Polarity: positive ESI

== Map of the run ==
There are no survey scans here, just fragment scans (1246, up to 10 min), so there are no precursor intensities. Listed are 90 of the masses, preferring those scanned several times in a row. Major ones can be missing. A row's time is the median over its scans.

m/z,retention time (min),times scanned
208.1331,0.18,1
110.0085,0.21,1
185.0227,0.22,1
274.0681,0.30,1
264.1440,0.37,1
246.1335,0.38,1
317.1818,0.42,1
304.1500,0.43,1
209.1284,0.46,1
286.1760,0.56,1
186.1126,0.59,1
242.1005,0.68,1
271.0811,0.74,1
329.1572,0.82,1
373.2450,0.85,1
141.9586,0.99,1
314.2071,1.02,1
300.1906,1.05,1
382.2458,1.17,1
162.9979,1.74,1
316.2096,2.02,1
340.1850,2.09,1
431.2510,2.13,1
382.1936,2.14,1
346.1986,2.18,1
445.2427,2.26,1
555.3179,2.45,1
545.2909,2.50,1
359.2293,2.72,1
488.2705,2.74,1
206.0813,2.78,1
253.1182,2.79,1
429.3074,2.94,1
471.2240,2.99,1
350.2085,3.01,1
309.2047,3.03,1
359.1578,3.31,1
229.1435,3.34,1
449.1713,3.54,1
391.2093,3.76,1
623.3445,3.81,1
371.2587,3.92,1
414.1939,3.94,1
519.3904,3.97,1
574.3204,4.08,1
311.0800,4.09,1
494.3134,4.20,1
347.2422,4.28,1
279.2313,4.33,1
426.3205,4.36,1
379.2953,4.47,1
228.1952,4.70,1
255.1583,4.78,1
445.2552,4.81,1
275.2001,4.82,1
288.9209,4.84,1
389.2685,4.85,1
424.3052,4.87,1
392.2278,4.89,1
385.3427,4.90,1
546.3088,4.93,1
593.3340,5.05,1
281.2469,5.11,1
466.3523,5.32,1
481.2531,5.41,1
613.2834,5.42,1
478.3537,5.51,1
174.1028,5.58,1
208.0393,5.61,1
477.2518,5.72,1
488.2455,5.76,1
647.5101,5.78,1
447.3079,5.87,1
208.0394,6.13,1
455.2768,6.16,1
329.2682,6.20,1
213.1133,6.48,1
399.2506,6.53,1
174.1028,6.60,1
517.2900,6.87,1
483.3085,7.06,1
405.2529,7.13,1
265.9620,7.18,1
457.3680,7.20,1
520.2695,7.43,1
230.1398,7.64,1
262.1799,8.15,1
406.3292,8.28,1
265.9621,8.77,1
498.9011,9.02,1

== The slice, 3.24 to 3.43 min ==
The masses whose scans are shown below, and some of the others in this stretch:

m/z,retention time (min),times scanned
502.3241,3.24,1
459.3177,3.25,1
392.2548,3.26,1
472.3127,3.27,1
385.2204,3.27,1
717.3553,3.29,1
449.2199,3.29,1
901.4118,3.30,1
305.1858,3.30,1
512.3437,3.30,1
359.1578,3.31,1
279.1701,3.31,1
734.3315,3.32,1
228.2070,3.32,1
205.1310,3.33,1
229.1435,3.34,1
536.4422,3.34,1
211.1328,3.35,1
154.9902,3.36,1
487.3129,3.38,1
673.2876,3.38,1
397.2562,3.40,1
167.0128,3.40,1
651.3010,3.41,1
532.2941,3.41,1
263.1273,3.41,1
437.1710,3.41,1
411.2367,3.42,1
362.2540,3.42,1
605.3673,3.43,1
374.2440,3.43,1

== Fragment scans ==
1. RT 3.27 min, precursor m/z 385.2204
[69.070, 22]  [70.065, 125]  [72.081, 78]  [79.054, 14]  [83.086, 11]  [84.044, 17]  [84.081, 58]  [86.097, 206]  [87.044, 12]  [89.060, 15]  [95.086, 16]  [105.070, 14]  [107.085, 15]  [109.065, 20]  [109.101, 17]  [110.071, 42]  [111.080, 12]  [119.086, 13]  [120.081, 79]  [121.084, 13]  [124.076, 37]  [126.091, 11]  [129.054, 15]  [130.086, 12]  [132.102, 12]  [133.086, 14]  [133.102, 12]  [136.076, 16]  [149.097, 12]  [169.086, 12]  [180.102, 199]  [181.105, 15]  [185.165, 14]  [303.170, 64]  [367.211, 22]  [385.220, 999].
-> By mass alone: 136.076 C8H10NO+, 133.102 C10H13+, 133.086 C6H13O3+, 132.102 C6H14NO2+, 130.086 C6H12NO2+, 126.091 C7H12NO+, 124.076 C7H10NO+, 120.081 C8H10N+, 119.086 C9H11+, 111.080 C7H11O+, 110.071 C5H8N3+, 109.101 C8H13+, 109.065 C7H9O+, 107.085 C8H11+, 105.070 C8H9+, 95.086 C7H11+, 89.060 C4H9O2+, 87.044 C4H7O2+, 86.097 C5H12N+, 84.081 C5H10N+, 84.044 C4H6NO+, 83.086 C6H11+, 79.054 C6H7+, 72.081 C4H10N+, 70.065 C4H8N+, 69.070 C5H9+. Commonly read as 120.081 (phenylalanine immonium), 110.071 (histidine immonium), 86.097 (leucine or isoleucine immonium), though other structures fit. Candidate ion formulas, none certain: C16H29N6O5+ 0.34. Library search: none.

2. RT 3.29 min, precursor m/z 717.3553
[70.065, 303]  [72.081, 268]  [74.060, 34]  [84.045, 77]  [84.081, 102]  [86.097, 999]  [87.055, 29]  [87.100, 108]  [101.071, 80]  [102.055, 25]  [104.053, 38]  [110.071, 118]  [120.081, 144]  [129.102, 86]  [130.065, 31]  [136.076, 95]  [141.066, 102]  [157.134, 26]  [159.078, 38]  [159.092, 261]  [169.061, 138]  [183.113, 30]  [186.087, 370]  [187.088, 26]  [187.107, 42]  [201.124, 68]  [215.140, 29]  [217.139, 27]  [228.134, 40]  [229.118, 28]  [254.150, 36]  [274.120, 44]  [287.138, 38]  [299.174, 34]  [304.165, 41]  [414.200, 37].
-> By mass alone: 169.061 C7H9N2O3+, 159.092 C10H11N2+, 141.066 C6H9N2O2+, 136.076 C8H10NO+, 129.102 C6H13N2O+, 120.081 C8H10N+, 110.071 C5H8N3+, 101.071 C4H9N2O+, 86.097 C5H12N+, 84.081 C5H10N+, 84.045 C4H6NO+, 72.081 C4H10N+, 70.065 C4H8N+. Commonly read as 159.092 (tryptophan immonium), 86.097 (leucine or isoleucine immonium), 70.065 (proline immonium), though other structures fit. No formula scored well. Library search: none.

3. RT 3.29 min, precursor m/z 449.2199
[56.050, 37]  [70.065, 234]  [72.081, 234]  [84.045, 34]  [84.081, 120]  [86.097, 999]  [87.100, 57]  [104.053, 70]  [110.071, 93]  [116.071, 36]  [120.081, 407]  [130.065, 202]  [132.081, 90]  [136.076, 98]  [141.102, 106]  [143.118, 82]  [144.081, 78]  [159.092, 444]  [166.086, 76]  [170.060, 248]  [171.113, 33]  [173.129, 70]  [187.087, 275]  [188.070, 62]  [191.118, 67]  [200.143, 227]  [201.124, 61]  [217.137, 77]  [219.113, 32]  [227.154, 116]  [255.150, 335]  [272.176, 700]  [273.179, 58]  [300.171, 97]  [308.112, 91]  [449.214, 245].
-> [M+H]+ of C22H32N4O4S; a weak lead is CSCCC(NC(=O)C(Cc1c[nH]c2ccccc12)NC(=O)C(N)CC(C)C)C(=O)O or something close to it. Confidence 0.52.
Peak assignments:
- 300.171 = C17H22N3O2+
- 272.176 = C16H22N3O+
- 227.154 = C15H19N2+
- 217.137 = C10H21N2OS+
- 201.124 = C9H17N2O3+
- 200.143 = C14H18N+
- 191.118 = C11H15N2O+
- 188.070 = C11H10NO2+
- 187.087 = C11H11N2O+
- 173.129 = C8H17N2O2+
- 166.086 = C9H12NO2+
- 159.092 = C10H11N2+
- 144.081 = C10H10N+
- 143.118 = C7H15N2O+
- 141.102 = C7H13N2O+
- 136.076 = C8H10NO+
- 132.081 = C9H10N+
- 130.065 = C9H8N+
- 120.081 = C8H10N+
- 110.071 = C5H8N3+
- 104.053 = C4H10NS+
- 86.097 = C5H12N+
- 84.081 = C5H10N+
- 72.081 = C4H10N+
- 70.065 = C4H8N+

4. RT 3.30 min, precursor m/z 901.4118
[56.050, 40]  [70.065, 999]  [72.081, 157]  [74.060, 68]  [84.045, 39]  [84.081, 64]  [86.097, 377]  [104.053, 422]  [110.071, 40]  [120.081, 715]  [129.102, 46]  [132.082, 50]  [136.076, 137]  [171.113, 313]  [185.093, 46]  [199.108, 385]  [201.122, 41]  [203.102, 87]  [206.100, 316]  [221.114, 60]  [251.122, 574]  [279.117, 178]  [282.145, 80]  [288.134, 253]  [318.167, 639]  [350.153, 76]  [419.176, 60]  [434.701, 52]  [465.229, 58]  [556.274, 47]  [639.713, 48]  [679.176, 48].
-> By mass alone: 171.113 C8H15N2O2+, 136.076 C8H10NO+, 120.081 C8H10N+, 86.097 C5H12N+, 84.081 C5H10N+, 74.060 C3H8NO+, 72.081 C4H10N+, 70.065 C4H8N+. Commonly read as 120.081 (phenylalanine immonium), 86.097 (leucine or isoleucine immonium), 70.065 (proline immonium), though other structures fit. No formula scored well. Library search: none.

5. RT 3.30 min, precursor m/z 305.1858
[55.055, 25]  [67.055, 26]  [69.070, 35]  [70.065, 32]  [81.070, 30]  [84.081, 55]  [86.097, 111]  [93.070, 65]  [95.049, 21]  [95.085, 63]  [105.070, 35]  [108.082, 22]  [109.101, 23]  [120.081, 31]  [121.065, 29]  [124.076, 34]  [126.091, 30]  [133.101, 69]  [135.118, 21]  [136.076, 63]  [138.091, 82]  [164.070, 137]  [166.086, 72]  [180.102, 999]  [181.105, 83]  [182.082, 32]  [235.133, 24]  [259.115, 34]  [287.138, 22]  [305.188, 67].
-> Best ion formula, uncertain: C17H25N2O3+. This scan alone may not settle the call. Confidence 0.89.
Peak assignments:
- 305.188 = C17H25N2O3+ precursor
- 180.102 = C10H14NO2+
- 166.086 = C9H12NO2+
- 164.070 = C9H10NO2+
- 138.091 = C8H12NO+
- 136.076 = C8H10NO+
- 133.101 = C10H13+
- 95.085 = C7H11+
- 93.070 = C7H9+
- 86.097 = C5H12N+
- 84.081 = C5H10N+

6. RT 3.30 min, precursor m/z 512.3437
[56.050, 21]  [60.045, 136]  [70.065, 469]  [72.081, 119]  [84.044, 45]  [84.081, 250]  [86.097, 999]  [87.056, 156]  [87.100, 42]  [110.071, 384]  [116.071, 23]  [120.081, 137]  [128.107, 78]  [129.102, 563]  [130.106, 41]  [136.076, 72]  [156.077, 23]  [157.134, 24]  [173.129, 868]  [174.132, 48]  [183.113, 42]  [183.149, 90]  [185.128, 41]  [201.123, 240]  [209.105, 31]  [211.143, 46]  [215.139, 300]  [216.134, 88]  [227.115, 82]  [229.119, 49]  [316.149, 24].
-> The ion is C25H46N5O6+. This scan alone may not settle the call. Confidence 0.93.
Peak assignments:
- 229.119 = C10H17N2O4+
- 216.134 = C9H18N3O3+
- 215.139 = C10H19N2O3+
- 211.143 = C11H19N2O2+
- 201.123 = C9H17N2O3+
- 185.128 = C9H17N2O2+
- 183.149 = C10H19N2O+
- 183.113 = C9H15N2O2+
- 173.129 = C8H17N2O2+
- 136.076 = C8H10NO+
- 129.102 = C6H13N2O+
- 128.107 = C7H14NO+
- 120.081 = C8H10N+
- 110.071 = C5H8N3+
- 87.056 = C3H7N2O+
- 86.097 = C5H12N+
- 84.081 = C5H10N+
- 84.044 = C4H6NO+
- 72.081 = C4H10N+
- 70.065 = C4H8N+
- 60.045 = C2H6NO+

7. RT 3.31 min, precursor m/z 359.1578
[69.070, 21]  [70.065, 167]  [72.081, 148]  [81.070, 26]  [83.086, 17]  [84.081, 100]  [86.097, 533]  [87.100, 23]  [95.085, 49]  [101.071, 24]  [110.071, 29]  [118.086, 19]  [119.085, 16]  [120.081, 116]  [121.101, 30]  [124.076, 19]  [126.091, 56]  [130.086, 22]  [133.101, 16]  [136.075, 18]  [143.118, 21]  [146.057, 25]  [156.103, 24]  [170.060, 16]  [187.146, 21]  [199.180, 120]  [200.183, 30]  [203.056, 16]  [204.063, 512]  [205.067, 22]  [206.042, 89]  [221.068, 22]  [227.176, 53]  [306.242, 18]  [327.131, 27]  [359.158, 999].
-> C17H24N2NaO5+; most likely C17H24N2O5 as [M+Na]+. No structure assigned. This scan alone may not settle the call. Confidence 0.72.
Peak assignments:
- 359.158 = C17H24N2NaO5+ precursor
- 327.131 = C16H20N2NaO4+
- 206.042 = C8H9NNaO4+
- 204.063 = C9H11NNaO3+
- 156.103 = C8H14NO2+
- 146.057 = C7H9NNaO+
- 143.118 = C7H15N2O+
- 130.086 = C6H12NO2+
- 126.091 = C7H12NO+
- 121.101 = C9H13+
- 120.081 = C8H10N+
- 101.071 = C4H9N2O+
- 95.085 = C7H11+
- 86.097 = C5H12N+
- 84.081 = C5H10N+
- 81.070 = C6H9+
- 72.081 = C4H10N+
- 70.065 = C4H8N+

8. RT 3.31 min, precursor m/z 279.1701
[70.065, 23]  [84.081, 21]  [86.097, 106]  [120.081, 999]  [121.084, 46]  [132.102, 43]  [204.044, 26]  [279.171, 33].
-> H-Phe-Leu-OH, C15H22N2O3, [M+H]+, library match (level 2). SMILES OC(=O)C(CC(C)C)NC(=O)C(N)Cc1ccccc1 Alternative with the same formula: Phenylalanylisoleucine (CCC(C)C(NC(=O)C(N)Cc1ccccc1)C(=O)O). Belongs to Organic acids and derivatives / Carboxylic acids and derivatives.
Peak assignments:
- 279.171 = C15H23N2O3+ precursor
- 132.102 = C6H14NO2+
- 120.081 = C8H10N+
- 86.097 = C5H12N+
- 84.081 = C5H10N+
- 70.065 = C4H8N+

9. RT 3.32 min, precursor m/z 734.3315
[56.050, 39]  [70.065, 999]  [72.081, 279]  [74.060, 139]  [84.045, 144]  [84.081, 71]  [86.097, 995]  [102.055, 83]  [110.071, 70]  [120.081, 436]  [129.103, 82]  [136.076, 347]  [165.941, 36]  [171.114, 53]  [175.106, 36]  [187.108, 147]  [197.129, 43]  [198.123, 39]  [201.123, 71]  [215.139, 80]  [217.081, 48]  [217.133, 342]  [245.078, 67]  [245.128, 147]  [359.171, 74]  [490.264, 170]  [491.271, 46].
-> C33H48N7O12+; most likely C33H47N7O12 as [M+H]+. No structure assigned. Confidence 0.96. Likely class: Polypeptides.
Peak assignments:
- 491.271 = C21H39N4O9+
- 245.128 = C14H17N2O2+
- 217.133 = C13H17N2O+
- 215.139 = C10H19N2O3+
- 201.123 = C9H17N2O3+
- 197.129 = C10H17N2O2+
- 187.108 = C8H15N2O3+
- 171.114 = C8H15N2O2+
- 136.076 = C8H10NO+
- 129.103 = C6H13N2O+
- 120.081 = C8H10N+
- 110.071 = C5H8N3+
- 102.055 = C4H8NO2+
- 86.097 = C5H12N+
- 84.081 = C5H10N+
- 84.045 = C4H6NO+
- 74.060 = C3H8NO+
- 72.081 = C4H10N+
- 70.065 = C4H8N+

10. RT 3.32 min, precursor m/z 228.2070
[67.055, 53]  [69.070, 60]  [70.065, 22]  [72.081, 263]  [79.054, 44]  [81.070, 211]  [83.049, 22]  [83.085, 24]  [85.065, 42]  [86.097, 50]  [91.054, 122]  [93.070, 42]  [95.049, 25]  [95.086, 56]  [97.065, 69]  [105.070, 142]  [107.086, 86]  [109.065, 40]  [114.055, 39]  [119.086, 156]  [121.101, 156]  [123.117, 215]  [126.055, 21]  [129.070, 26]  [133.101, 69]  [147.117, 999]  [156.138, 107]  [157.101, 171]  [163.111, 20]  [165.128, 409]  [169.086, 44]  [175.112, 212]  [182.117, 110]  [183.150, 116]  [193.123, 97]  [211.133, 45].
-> Best ion formula, uncertain: C12H26N3O+. This scan alone may not settle the call.

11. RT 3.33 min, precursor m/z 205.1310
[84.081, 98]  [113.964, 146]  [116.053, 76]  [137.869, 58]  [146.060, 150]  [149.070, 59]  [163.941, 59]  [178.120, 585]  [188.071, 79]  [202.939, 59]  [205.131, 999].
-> The ion is C10H18N2NaO+. This scan alone may not settle the call. Confidence 0.93.
Peak assignments:
- 205.131 = C10H18N2NaO+ precursor
- 178.120 = C9H17NNaO+
- 84.081 = C5H10N+

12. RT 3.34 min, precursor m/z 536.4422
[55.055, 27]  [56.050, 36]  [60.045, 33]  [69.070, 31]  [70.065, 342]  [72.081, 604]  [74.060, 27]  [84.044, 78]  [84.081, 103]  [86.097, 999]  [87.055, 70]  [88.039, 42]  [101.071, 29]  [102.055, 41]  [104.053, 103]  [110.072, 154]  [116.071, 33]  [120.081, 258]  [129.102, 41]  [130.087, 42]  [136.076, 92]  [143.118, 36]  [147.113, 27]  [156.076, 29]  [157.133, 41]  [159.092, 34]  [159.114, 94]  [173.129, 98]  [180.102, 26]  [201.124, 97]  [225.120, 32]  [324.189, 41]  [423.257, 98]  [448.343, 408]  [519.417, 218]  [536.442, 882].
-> The ion is C31H58N3O4+. Confidence 0.99.
Peak assignments:
- 536.442 = C31H58N3O4+ precursor
- 519.417 = C31H55N2O4+
- 448.343 = C27H46NO4+
- 201.124 = C9H17N2O3+
- 173.129 = C8H17N2O2+
- 159.114 = C7H15N2O2+
- 157.133 = C8H17N2O+
- 136.076 = C8H10NO+
- 130.087 = C6H12NO2+
- 129.102 = C6H13N2O+
- 120.081 = C8H10N+
- 110.072 = C5H8N3+
- 102.055 = C4H8NO2+
- 88.039 = C3H6NO2+
- 87.055 = C3H7N2O+
- 86.097 = C5H12N+
- 84.081 = C5H10N+
- 84.044 = C4H6NO+
- 72.081 = C4H10N+
- 70.065 = C4H8N+

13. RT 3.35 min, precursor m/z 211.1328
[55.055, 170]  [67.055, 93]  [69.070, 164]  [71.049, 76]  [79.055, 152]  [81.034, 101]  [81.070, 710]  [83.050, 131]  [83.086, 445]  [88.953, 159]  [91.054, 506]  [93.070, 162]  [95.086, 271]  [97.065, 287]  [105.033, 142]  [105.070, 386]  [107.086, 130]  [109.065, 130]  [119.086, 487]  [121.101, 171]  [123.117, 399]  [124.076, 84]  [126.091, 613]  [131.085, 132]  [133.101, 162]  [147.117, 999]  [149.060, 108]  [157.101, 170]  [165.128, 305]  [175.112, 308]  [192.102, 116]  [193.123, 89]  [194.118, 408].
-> Tentatively the lipid FA 12:2;O2 (C12H20O4, [M+H-H2O]+). Confidence 0.56.
Peak assignments:
- 193.123 = C12H17O2+
- 175.112 = C12H15O+
- 165.128 = C11H17O+
- 157.101 = C12H13+
- 149.060 = C9H9O2+
- 147.117 = C11H15+
- 133.101 = C10H13+
- 131.085 = C10H11+
- 123.117 = C9H15+
- 121.101 = C9H13+
- 119.086 = C9H11+
- 109.065 = C7H9O+
- 107.086 = C8H11+
- 105.070 = C8H9+
- 105.033 = C7H5O+
- 97.065 = C6H9O+
- 95.086 = C7H11+
- 93.070 = C7H9+
- 91.054 = C7H7+
- 83.086 = C6H11+
- 83.050 = C5H7O+
- 81.070 = C6H9+
- 81.034 = C5H5O+
- 79.055 = C6H7+
- 71.049 = C4H7O+
- 69.070 = C5H9+
- 67.055 = C5H7+
- 55.055 = C4H7+

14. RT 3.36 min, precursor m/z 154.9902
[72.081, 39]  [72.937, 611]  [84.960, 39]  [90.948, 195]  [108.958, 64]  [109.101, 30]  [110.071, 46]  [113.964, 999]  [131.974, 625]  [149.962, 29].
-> Reads as inorganic or metal-containing ion. Confidence 0.80.

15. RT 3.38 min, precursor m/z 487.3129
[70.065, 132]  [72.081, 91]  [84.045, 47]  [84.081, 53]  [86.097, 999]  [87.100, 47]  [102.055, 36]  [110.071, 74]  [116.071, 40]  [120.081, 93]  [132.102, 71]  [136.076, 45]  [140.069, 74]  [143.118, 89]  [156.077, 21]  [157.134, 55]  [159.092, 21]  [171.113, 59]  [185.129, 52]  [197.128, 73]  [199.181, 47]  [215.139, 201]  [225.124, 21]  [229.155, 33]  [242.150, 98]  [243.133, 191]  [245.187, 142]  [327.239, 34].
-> C23H43N4O7+; most likely C23H42N4O7 as [M+H]+. No structure assigned. Confidence 0.92.
Peak assignments:
- 245.187 = C12H25N2O3+
- 243.133 = C11H19N2O4+
- 242.150 = C11H20N3O3+
- 215.139 = C10H19N2O3+
- 199.181 = C11H23N2O+
- 197.128 = C10H17N2O2+
- 185.129 = C9H17N2O2+
- 171.113 = C8H15N2O2+
- 157.134 = C8H17N2O+
- 143.118 = C7H15N2O+
- 136.076 = C8H10NO+
- 132.102 = C6H14NO2+
- 120.081 = C8H10N+
- 110.071 = C5H8N3+
- 86.097 = C5H12N+
- 84.081 = C5H10N+
- 84.045 = C4H6NO+
- 72.081 = C4H10N+
- 70.065 = C4H8N+

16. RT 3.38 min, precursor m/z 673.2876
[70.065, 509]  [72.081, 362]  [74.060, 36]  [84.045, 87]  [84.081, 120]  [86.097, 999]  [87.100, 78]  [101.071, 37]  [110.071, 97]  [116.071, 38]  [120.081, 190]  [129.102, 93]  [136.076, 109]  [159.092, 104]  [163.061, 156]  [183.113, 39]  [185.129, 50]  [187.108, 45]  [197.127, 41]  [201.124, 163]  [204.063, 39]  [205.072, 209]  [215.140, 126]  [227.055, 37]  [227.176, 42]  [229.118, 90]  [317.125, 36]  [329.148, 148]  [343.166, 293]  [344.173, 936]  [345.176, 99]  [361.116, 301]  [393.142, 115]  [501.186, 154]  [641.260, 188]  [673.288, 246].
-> Best ion formula, uncertain: C34H42N4NaO9+. This scan alone may not settle the call. Confidence 0.72.
Peak assignments:
- 673.288 = C34H42N4NaO9+ precursor
- 641.260 = C33H38N4NaO8+
- 344.173 = C20H23N3NaO+
- 343.166 = C19H23N2O4+
- 329.148 = C16H22N2NaO4+
- 229.118 = C10H17N2O4+
- 227.176 = C12H23N2O2+
- 215.140 = C10H19N2O3+
- 201.124 = C9H17N2O3+
- 187.108 = C8H15N2O3+
- 185.129 = C9H17N2O2+
- 163.061 = C6H11O5+
- 159.092 = C10H11N2+
- 136.076 = C8H10NO+
- 129.102 = C6H13N2O+
- 120.081 = C8H10N+
- 110.071 = C5H8N3+
- 86.097 = C5H12N+
- 84.081 = C5H10N+
- 84.045 = C4H6NO+
- 72.081 = C4H10N+
- 70.065 = C4H8N+

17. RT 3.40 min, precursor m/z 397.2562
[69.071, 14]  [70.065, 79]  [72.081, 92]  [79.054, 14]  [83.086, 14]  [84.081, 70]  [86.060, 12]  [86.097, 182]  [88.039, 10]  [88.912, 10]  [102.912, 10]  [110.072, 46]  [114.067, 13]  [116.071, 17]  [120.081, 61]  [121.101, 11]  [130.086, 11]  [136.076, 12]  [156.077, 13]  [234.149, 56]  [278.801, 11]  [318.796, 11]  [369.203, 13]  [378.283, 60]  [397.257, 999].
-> Best ion formula, uncertain: C18H33N6O4+. This spectrum alone may not be enough to confirm it. Confidence 0.63.
Peak assignments:
- 397.257 = C18H33N6O4+ precursor
- 234.149 = C14H20NO2+
- 156.077 = C6H10N3O2+
- 136.076 = C8H10NO+
- 130.086 = C6H12NO2+
- 121.101 = C9H13+
- 120.081 = C8H10N+
- 116.071 = C5H10NO2+
- 114.067 = C4H8N3O+
- 110.072 = C5H8N3+
- 88.039 = C3H6NO2+
- 86.097 = C5H12N+
- 86.060 = C4H8NO+
- 84.081 = C5H10N+
- 83.086 = C6H11+
- 79.054 = C6H7+
- 72.081 = C4H10N+
- 70.065 = C4H8N+
- 69.071 = C5H9+

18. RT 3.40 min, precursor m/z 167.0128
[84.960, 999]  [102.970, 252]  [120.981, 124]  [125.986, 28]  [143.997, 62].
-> Reads as inorganic or metal-containing ion. Confidence 0.80.

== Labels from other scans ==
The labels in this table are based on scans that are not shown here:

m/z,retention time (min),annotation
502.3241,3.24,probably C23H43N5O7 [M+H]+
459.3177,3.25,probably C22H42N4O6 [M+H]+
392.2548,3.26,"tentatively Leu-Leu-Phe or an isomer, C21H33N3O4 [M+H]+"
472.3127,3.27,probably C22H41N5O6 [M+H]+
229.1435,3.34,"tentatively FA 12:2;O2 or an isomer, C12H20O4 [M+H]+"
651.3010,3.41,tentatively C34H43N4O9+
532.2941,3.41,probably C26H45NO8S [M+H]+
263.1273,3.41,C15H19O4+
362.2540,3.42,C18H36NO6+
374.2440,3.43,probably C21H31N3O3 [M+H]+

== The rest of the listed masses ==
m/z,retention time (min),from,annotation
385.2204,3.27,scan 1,not assigned
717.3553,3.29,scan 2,not assigned
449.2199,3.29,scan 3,"tentatively CSCCC(NC(=O)C(Cc1c[nH]c2ccccc12)NC(=O)C(N)CC(C)C)C(=O)O or an isomer, C22H32N4O4S [M+H]+"
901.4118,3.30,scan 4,not assigned
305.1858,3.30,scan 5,tentatively C17H25N2O3+
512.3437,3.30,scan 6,probably C25H46N5O6+
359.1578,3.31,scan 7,probably C17H24N2O5 [M+Na]+
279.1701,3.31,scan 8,"putatively H-Phe-Leu-OH or an isomer, C15H22N2O3 [M+H]+"
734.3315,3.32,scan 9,probably C33H47N7O12 [M+H]+
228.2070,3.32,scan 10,tentatively C12H26N3O+
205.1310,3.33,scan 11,probably C10H18N2NaO+
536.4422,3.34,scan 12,C31H58N3O4+
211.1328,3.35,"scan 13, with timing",probably [M+H-H2O]+ of the molecule that gives 229.1435 (tentatively FA 12:2;O2 or an isomer)
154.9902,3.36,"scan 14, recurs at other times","probably an inorganic or metal-containing ion (perhaps background, or a peak's tail)"
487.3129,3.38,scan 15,probably C23H42N4O7 [M+H]+
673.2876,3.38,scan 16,tentatively C34H42N4NaO9+
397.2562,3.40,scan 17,tentatively C18H33N6O4+
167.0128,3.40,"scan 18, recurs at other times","probably an inorganic or metal-containing ion (perhaps background, or a peak's tail)"
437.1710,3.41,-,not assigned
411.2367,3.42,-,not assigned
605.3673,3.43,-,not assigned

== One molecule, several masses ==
- At 3.34 min, 2 masses probably come from one molecule, tentatively FA 12:2;O2 or an isomer (C12H20O4): 229.1435 [M+H]+ and 211.1328 [M+H-H2O]+.